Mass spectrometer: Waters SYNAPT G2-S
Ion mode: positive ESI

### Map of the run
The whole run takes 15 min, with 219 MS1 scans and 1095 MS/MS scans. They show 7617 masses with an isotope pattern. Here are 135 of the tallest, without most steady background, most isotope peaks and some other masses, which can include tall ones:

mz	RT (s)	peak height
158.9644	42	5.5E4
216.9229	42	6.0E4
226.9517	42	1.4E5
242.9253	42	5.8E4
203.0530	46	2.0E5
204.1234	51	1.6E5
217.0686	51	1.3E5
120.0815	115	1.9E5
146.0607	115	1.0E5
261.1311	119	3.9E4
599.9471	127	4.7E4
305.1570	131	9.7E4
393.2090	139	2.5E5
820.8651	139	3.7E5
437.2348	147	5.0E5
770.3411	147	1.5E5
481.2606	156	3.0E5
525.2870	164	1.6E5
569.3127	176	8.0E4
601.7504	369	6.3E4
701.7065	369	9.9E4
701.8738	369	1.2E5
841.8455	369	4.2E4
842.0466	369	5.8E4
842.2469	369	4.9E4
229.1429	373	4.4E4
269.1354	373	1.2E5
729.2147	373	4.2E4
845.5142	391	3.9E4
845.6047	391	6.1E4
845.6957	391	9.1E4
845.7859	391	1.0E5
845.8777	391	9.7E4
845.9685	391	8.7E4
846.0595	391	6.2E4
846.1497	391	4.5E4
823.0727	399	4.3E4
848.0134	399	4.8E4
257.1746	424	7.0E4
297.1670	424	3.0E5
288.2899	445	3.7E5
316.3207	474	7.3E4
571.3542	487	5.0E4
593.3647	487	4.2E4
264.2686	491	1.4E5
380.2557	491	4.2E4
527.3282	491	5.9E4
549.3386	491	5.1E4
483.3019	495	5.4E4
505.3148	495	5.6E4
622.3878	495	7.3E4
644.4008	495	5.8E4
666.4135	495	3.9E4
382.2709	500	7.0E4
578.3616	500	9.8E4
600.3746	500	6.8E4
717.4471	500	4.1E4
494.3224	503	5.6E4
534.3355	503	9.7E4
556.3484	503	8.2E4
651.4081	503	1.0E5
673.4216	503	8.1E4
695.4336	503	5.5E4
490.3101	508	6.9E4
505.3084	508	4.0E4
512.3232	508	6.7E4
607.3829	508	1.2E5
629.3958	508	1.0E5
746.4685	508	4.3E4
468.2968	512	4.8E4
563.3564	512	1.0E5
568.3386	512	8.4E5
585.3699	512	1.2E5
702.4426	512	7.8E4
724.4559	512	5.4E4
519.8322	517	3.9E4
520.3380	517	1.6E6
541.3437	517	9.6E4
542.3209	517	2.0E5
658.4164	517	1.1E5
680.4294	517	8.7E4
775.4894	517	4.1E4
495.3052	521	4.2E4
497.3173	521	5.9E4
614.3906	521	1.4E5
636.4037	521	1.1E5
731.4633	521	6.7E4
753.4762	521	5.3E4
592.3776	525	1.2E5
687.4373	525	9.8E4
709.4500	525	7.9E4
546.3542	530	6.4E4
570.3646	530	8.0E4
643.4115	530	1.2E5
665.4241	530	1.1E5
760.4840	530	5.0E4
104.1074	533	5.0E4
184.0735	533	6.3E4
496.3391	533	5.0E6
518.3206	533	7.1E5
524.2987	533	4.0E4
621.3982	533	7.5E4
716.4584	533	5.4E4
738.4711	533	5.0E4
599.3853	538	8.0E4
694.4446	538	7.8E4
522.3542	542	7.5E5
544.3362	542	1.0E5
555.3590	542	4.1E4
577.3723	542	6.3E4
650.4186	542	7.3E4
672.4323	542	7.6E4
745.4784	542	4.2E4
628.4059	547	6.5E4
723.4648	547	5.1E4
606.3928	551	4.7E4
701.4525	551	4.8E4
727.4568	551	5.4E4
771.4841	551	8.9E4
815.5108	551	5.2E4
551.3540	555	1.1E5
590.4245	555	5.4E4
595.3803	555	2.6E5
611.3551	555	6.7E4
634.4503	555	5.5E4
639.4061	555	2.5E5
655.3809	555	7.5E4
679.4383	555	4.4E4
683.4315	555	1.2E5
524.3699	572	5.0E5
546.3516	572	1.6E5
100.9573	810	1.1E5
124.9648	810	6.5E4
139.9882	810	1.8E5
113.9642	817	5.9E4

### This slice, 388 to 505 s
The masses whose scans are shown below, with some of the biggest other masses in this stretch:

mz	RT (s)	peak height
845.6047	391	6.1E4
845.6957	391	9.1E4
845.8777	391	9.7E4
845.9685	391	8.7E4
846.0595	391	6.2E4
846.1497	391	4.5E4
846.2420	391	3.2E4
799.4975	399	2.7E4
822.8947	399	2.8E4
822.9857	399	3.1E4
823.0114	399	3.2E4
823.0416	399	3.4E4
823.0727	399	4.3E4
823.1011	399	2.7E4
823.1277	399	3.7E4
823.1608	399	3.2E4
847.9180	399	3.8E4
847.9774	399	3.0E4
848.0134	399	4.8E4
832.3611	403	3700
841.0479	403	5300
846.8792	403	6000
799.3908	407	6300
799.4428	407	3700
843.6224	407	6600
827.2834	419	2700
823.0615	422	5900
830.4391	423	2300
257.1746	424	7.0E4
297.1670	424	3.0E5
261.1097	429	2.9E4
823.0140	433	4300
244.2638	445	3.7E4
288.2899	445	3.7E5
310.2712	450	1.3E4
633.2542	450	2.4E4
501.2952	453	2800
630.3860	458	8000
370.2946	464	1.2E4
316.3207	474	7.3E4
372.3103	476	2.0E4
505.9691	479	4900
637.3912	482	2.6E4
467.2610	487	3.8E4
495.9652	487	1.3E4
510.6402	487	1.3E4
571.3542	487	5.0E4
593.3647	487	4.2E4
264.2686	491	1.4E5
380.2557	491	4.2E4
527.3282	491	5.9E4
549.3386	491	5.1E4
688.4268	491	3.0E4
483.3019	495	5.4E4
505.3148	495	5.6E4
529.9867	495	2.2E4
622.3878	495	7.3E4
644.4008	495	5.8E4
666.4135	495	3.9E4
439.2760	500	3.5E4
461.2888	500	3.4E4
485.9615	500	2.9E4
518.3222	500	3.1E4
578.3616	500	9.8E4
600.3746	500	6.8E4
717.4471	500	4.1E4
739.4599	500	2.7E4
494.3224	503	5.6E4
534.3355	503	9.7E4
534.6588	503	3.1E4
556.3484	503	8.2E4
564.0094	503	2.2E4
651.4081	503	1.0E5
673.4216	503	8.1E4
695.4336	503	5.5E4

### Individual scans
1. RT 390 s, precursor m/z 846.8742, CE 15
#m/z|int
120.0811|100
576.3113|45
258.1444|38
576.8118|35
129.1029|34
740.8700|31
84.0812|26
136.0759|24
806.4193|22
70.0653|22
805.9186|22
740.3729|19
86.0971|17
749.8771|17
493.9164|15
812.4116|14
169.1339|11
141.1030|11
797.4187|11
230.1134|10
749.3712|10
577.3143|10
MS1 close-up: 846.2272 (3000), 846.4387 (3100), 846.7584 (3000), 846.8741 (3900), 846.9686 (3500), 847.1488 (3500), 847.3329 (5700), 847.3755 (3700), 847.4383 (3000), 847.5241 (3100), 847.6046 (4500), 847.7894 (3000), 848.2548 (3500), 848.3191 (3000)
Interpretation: No annotation. The spectrum may be mixed.

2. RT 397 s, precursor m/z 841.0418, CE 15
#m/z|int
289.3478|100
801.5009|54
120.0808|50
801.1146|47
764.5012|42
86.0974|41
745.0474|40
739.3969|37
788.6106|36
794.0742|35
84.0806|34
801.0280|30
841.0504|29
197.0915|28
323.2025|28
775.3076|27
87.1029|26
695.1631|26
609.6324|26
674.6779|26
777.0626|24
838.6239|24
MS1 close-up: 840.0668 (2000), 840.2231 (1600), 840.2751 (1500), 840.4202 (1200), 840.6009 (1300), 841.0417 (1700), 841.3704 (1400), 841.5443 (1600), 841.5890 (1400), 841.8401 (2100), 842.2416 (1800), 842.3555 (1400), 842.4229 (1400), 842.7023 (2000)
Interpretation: Unknown. The spectrum may be mixed.

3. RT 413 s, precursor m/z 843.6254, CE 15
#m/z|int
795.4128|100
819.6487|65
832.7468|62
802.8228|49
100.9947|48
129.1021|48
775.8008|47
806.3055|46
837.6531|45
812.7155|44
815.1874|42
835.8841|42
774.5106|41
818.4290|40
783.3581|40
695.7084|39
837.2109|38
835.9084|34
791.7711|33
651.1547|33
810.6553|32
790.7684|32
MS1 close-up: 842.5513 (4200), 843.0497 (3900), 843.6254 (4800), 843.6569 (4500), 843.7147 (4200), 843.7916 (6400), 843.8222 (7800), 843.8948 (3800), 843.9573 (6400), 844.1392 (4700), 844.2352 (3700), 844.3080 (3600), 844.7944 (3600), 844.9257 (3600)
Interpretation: Not annotated. The spectrum may be mixed.

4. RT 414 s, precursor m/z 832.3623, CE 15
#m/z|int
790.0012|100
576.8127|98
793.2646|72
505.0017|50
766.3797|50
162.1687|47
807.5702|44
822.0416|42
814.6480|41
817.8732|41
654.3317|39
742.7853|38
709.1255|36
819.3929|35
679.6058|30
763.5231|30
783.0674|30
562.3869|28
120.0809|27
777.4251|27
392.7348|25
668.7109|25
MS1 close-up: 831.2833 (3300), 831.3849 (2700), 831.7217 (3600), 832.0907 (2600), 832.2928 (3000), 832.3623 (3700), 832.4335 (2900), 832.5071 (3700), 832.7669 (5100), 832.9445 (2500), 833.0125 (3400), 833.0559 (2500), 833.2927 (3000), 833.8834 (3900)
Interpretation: Not annotated. The spectrum may be mixed.

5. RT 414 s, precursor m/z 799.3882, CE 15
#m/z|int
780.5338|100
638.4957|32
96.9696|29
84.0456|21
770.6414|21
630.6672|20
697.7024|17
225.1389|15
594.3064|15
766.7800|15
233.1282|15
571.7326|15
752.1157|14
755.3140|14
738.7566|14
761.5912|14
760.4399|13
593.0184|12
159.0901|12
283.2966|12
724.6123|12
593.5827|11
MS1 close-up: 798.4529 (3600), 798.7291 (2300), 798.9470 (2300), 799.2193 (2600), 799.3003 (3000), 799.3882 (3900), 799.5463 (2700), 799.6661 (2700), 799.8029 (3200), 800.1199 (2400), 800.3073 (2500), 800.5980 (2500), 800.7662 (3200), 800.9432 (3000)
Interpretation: No confident match or formula. The spectrum may be mixed.

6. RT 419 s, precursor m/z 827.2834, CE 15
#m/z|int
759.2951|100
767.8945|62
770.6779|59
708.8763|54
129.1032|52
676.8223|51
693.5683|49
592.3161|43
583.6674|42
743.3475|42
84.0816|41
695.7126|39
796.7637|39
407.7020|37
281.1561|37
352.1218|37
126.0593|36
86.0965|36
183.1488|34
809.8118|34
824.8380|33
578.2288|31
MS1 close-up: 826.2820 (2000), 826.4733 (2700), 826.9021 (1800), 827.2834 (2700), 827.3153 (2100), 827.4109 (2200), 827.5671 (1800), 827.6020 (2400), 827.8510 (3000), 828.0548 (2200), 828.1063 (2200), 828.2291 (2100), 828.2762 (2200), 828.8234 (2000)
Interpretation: Unassigned. The spectrum may be mixed.

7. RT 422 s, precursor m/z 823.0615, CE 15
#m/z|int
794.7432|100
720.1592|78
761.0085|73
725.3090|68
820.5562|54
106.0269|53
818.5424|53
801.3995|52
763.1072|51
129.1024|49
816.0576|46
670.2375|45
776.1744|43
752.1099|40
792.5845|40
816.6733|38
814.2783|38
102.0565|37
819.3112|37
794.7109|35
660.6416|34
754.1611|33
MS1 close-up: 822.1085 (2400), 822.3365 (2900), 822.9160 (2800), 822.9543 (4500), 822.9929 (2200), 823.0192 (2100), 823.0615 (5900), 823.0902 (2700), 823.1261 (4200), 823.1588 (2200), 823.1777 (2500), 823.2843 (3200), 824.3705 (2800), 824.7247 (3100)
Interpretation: No annotation. The spectrum may be mixed.

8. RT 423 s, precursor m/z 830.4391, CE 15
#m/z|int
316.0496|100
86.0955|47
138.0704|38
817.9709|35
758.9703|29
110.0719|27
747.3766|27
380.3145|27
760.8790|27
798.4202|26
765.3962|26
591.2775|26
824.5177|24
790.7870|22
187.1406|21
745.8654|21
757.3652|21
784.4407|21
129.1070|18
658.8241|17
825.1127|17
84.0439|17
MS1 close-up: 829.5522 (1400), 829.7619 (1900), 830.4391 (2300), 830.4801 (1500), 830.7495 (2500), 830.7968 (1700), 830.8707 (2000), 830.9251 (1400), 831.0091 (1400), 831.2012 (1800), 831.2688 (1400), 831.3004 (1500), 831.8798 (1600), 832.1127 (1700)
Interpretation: Unassigned. The spectrum may be mixed.

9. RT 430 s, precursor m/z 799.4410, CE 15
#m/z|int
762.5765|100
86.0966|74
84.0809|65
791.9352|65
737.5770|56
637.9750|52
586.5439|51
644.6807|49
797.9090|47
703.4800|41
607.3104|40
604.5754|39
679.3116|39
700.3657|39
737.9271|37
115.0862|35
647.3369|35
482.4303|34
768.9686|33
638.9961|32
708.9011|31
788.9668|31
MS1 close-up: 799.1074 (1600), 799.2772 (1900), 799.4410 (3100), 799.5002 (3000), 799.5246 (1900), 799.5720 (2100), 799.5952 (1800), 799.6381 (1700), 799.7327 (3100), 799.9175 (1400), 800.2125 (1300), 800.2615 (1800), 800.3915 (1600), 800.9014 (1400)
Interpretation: Unassigned. The spectrum may be mixed.

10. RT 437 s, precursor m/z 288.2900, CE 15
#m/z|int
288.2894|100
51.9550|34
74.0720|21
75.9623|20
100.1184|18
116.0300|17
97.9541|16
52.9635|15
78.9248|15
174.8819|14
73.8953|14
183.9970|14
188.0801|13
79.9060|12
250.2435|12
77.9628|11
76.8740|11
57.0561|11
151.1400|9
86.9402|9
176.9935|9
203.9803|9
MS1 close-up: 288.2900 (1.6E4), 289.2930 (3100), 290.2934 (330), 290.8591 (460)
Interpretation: Tentative composition C17H38NO2+. This scan alone may not settle the call. Much of the strong signal is not assigned to this ion.

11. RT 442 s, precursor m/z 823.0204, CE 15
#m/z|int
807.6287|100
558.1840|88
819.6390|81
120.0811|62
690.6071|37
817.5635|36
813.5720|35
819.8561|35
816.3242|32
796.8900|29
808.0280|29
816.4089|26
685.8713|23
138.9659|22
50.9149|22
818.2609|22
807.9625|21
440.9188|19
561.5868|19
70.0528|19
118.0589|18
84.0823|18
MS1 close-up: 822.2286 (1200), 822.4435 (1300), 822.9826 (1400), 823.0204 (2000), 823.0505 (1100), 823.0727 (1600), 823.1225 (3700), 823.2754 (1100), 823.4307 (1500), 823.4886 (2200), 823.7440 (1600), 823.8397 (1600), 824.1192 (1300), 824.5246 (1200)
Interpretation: No confident match or formula. The spectrum may be mixed.

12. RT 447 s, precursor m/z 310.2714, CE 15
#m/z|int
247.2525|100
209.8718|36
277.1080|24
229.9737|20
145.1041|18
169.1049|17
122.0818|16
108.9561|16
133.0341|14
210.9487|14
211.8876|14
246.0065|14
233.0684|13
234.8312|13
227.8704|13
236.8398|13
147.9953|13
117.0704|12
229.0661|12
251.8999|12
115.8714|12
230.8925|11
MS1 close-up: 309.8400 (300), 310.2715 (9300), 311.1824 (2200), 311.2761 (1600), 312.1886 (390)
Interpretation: Tentative composition C17H37NNaO2+. Another ion of the same compound would help confirm this. Much of the strong signal is not assigned to this ion.

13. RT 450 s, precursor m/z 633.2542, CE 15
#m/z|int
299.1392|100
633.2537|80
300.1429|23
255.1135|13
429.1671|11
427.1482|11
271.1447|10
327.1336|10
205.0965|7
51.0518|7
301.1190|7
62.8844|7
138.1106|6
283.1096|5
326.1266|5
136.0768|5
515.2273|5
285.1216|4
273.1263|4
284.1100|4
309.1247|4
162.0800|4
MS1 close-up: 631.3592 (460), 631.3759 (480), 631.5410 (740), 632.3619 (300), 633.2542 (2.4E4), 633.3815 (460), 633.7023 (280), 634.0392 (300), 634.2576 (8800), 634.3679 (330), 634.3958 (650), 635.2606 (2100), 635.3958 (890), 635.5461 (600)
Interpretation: Tentative composition C33H37N4O9+. Confidence 0.66.
Peak formulas, by exact mass:
  633.2537 C33H37N4O9+ (precursor)
  429.1671 C22H25N2O7+
  327.1336 C18H19N2O4+
  301.1190 C16H17N2O4+
  299.1392 C17H19N2O3+
  283.1096 C16H15N2O3+
  271.1447 C16H19N2O2+
  255.1135 C15H15N2O2+
  205.0965 C11H13N2O2+
  136.0768 C8H10NO+

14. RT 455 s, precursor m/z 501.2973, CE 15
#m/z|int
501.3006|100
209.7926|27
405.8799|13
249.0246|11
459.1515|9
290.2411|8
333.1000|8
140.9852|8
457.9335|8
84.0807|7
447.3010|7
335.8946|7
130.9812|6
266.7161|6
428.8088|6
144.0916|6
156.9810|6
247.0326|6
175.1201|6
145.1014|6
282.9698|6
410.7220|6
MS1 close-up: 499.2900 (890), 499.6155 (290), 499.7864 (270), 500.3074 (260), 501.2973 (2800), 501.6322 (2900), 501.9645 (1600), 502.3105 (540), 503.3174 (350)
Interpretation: Not annotated. The spectrum may be mixed.

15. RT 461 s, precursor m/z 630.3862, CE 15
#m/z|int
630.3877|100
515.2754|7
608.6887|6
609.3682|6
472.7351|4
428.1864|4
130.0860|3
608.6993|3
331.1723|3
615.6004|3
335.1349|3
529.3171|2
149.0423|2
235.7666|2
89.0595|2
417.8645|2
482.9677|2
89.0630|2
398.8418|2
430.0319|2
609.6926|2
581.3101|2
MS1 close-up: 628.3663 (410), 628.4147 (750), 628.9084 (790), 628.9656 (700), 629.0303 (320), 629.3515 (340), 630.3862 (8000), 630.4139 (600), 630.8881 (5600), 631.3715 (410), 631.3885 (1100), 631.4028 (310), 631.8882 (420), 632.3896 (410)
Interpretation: Likely multiply charged ion. Another ion of the same compound would help confirm this. Confidence 0.90. The spectrum may be mixed.

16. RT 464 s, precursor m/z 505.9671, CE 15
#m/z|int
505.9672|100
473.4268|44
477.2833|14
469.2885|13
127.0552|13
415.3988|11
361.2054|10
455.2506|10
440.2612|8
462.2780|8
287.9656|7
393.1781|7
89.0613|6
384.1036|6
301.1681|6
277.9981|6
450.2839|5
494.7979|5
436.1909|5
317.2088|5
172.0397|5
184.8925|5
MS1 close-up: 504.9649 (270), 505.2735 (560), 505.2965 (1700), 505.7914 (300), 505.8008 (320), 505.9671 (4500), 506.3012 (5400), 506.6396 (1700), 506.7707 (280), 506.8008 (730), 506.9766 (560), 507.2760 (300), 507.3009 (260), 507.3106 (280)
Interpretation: Not annotated. The spectrum may be mixed.

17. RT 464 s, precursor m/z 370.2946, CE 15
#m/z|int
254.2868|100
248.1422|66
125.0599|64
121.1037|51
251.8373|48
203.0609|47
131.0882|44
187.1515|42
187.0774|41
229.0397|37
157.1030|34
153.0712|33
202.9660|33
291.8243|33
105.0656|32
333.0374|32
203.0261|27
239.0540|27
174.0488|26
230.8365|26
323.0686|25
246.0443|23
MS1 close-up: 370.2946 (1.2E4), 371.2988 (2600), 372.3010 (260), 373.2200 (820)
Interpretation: Tentative composition C21H40NO4+. Much of the strong signal is not assigned to this ion.

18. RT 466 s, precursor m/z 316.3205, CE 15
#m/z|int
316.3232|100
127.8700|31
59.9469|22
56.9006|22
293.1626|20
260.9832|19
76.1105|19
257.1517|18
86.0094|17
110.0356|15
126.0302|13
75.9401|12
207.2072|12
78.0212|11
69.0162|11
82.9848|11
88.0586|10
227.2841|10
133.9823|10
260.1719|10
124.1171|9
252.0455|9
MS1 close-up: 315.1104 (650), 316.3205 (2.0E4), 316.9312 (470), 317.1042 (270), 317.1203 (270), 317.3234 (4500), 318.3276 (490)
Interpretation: Tentative composition C19H42NO2+. This scan alone may not settle the call. Much of the strong signal is not assigned to this ion.

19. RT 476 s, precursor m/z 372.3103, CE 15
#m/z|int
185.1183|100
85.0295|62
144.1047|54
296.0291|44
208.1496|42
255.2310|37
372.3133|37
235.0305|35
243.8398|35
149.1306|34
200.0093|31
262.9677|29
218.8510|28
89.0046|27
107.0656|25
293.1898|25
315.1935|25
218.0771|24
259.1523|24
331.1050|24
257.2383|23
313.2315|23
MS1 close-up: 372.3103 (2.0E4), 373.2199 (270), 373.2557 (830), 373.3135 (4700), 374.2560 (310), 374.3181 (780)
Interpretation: Tentative composition C21H42NO4+. Much of the strong signal is not assigned to this ion.

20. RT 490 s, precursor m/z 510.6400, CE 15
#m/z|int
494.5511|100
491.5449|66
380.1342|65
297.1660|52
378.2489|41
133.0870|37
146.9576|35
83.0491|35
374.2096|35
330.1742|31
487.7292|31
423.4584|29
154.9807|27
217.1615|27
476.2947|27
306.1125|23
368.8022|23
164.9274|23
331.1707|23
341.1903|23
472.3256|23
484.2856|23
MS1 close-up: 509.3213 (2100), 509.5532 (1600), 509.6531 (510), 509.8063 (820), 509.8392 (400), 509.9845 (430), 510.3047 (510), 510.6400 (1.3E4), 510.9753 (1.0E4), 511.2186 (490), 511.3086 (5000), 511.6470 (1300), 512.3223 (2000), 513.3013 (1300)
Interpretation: Likely multiply charged ion. Another ion of the same compound would help confirm this. Confidence 0.90. The spectrum may be mixed.

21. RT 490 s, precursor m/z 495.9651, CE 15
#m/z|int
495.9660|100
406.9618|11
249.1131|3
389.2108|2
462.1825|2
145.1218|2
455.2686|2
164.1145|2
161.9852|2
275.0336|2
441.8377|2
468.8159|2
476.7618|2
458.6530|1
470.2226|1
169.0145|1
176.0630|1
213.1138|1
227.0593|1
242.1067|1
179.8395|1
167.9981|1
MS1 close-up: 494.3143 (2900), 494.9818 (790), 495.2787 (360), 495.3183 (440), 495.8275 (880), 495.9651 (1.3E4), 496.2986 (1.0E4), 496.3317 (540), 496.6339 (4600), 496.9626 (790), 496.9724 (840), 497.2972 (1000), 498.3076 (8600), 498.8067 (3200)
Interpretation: Likely multiply charged ion. Another ion of the same compound would help confirm this. Confidence 0.90. The spectrum may be mixed.

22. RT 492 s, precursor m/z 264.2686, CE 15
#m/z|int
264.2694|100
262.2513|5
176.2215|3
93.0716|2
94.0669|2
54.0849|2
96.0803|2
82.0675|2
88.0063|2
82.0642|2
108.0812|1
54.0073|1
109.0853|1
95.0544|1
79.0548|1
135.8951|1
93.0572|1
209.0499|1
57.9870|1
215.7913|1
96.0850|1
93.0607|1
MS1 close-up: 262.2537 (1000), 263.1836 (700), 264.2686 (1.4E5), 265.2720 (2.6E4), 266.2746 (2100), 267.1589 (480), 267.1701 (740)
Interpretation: No confident match or formula.

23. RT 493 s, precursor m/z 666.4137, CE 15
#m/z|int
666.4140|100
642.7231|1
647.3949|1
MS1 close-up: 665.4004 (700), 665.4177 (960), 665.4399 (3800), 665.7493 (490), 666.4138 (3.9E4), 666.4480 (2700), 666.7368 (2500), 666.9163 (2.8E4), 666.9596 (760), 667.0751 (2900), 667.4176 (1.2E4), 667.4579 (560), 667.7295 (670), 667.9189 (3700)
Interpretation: Likely multiply charged ion. Another ion of the same compound would help confirm this. Confidence 0.90. The spectrum may be mixed.

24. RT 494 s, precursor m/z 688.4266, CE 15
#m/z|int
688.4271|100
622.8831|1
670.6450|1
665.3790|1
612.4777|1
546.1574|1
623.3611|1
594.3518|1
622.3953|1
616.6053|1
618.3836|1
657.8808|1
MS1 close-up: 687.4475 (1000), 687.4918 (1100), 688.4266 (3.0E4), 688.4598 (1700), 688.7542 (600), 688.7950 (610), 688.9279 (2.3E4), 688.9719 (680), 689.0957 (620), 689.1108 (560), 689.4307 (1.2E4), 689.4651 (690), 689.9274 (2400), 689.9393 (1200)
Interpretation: Likely multiply charged ion. Another ion of the same compound would help confirm this. Confidence 0.90. The spectrum may be mixed.

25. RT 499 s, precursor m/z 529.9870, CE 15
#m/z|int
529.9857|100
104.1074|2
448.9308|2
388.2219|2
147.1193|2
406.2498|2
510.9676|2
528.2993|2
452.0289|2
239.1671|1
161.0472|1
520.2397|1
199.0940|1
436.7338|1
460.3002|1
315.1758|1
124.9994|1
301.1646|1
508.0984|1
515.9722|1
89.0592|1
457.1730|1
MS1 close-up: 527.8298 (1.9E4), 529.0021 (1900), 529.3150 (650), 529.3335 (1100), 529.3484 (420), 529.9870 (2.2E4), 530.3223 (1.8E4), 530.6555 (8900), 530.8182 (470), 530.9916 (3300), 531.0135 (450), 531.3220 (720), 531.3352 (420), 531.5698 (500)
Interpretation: Likely multiply charged ion. Another ion of the same compound would help confirm this. Confidence 0.90. The spectrum may be mixed.

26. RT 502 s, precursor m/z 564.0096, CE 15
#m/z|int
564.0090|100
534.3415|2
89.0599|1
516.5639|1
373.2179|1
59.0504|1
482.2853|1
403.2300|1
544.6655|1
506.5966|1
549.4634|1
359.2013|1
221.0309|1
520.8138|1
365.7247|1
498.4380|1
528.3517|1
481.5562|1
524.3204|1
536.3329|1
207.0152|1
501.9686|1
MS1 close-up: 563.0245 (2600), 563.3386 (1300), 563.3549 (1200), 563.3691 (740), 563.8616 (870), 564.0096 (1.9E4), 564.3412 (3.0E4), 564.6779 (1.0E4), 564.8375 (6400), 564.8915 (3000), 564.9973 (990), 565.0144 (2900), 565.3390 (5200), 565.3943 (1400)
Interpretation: Likely multiply charged ion. Another ion of the same compound would help confirm this. Confidence 0.90. The spectrum may be mixed.

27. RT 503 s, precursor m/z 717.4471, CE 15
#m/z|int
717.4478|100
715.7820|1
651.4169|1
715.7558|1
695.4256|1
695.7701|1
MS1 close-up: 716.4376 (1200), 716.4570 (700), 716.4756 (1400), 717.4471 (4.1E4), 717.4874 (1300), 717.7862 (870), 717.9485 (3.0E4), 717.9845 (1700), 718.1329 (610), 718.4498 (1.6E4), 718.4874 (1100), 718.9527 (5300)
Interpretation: Likely multiply charged ion. Another ion of the same compound would help confirm this. Confidence 0.90. The spectrum may be mixed.

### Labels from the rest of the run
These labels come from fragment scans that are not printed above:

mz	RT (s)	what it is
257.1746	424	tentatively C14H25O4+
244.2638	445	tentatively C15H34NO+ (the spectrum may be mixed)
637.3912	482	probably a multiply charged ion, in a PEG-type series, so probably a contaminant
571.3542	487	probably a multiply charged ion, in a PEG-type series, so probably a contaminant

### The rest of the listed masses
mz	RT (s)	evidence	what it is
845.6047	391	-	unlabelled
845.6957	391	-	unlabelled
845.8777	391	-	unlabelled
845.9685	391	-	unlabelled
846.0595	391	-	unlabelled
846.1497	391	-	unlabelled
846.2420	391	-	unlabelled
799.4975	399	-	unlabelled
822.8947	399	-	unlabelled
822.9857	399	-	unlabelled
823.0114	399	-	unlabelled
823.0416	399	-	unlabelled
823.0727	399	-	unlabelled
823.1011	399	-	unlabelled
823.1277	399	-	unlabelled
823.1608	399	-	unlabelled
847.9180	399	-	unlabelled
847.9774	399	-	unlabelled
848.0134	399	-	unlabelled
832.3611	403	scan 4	unlabelled
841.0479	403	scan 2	unlabelled
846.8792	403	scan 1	unlabelled
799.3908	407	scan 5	unlabelled
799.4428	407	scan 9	unlabelled
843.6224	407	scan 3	unlabelled
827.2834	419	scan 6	unlabelled
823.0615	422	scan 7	unlabelled
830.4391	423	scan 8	unlabelled
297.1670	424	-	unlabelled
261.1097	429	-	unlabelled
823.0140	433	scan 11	unlabelled
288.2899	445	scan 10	tentatively C17H38NO2+ (the spectrum may be mixed)
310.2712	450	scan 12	tentatively C17H37NNaO2+ (the spectrum may be mixed)
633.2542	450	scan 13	tentatively C33H37N4O9+
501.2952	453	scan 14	unlabelled
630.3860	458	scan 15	probably a multiply charged ion, in a PEG-type series, so probably a contaminant
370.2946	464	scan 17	tentatively C21H40NO4+ (the spectrum may be mixed)
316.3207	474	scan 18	tentatively C19H42NO2+ (the spectrum may be mixed)
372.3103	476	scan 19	tentatively C21H42NO4+ (the spectrum may be mixed)
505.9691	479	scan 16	unlabelled
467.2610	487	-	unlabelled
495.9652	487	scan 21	probably a multiply charged ion, in a PEG-type series, so probably a contaminant
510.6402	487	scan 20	probably a multiply charged ion, in a PEG-type series, so probably a contaminant
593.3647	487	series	likely a PEG-type polymer or detergent, one of a series with steps of C2H4O
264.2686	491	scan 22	unlabelled
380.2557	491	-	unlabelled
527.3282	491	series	likely a PEG-type polymer or detergent, one of a series with steps of C2H4O
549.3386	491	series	likely a PEG-type polymer or detergent, one of a series with steps of C2H4O
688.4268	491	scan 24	probably a multiply charged ion, in a PEG-type series, so probably a contaminant
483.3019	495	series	likely a PEG-type polymer or detergent, one of a series with steps of C2H4O
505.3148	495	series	likely a PEG-type polymer or detergent, one of a series with steps of C2H4O
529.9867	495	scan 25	probably a multiply charged ion, in a PEG-type series, so probably a contaminant
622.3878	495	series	likely a PEG-type polymer or detergent, one of a series with steps of C2H4O
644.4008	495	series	likely a PEG-type polymer or detergent, one of a series with steps of C2H4O
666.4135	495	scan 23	probably a multiply charged ion, in a PEG-type series, so probably a contaminant
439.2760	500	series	likely a PEG-type polymer or detergent, one of a series with steps of C2H4O
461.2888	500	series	likely a PEG-type polymer or detergent, one of a series with steps of C2H4O
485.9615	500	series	likely a PEG-type polymer or detergent, one of a series with steps of C2H4O
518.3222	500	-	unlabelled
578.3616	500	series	likely a PEG-type polymer or detergent, one of a series with steps of C2H4O
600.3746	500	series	likely a PEG-type polymer or detergent, one of a series with steps of C2H4O
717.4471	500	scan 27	probably a multiply charged ion, in a PEG-type series, so probably a contaminant
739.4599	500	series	likely a PEG-type polymer or detergent, one of a series with steps of C2H4O
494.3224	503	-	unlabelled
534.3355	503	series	likely a PEG-type polymer or detergent, one of a series with steps of C2H4O
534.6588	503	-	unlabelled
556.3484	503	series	likely a PEG-type polymer or detergent, one of a series with steps of C2H4O
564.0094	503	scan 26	probably a multiply charged ion
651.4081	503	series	likely a PEG-type polymer or detergent, one of a series with steps of C2H4O
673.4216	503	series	likely a PEG-type polymer or detergent, one of a series with steps of C2H4O
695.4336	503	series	likely a PEG-type polymer or detergent, one of a series with steps of C2H4O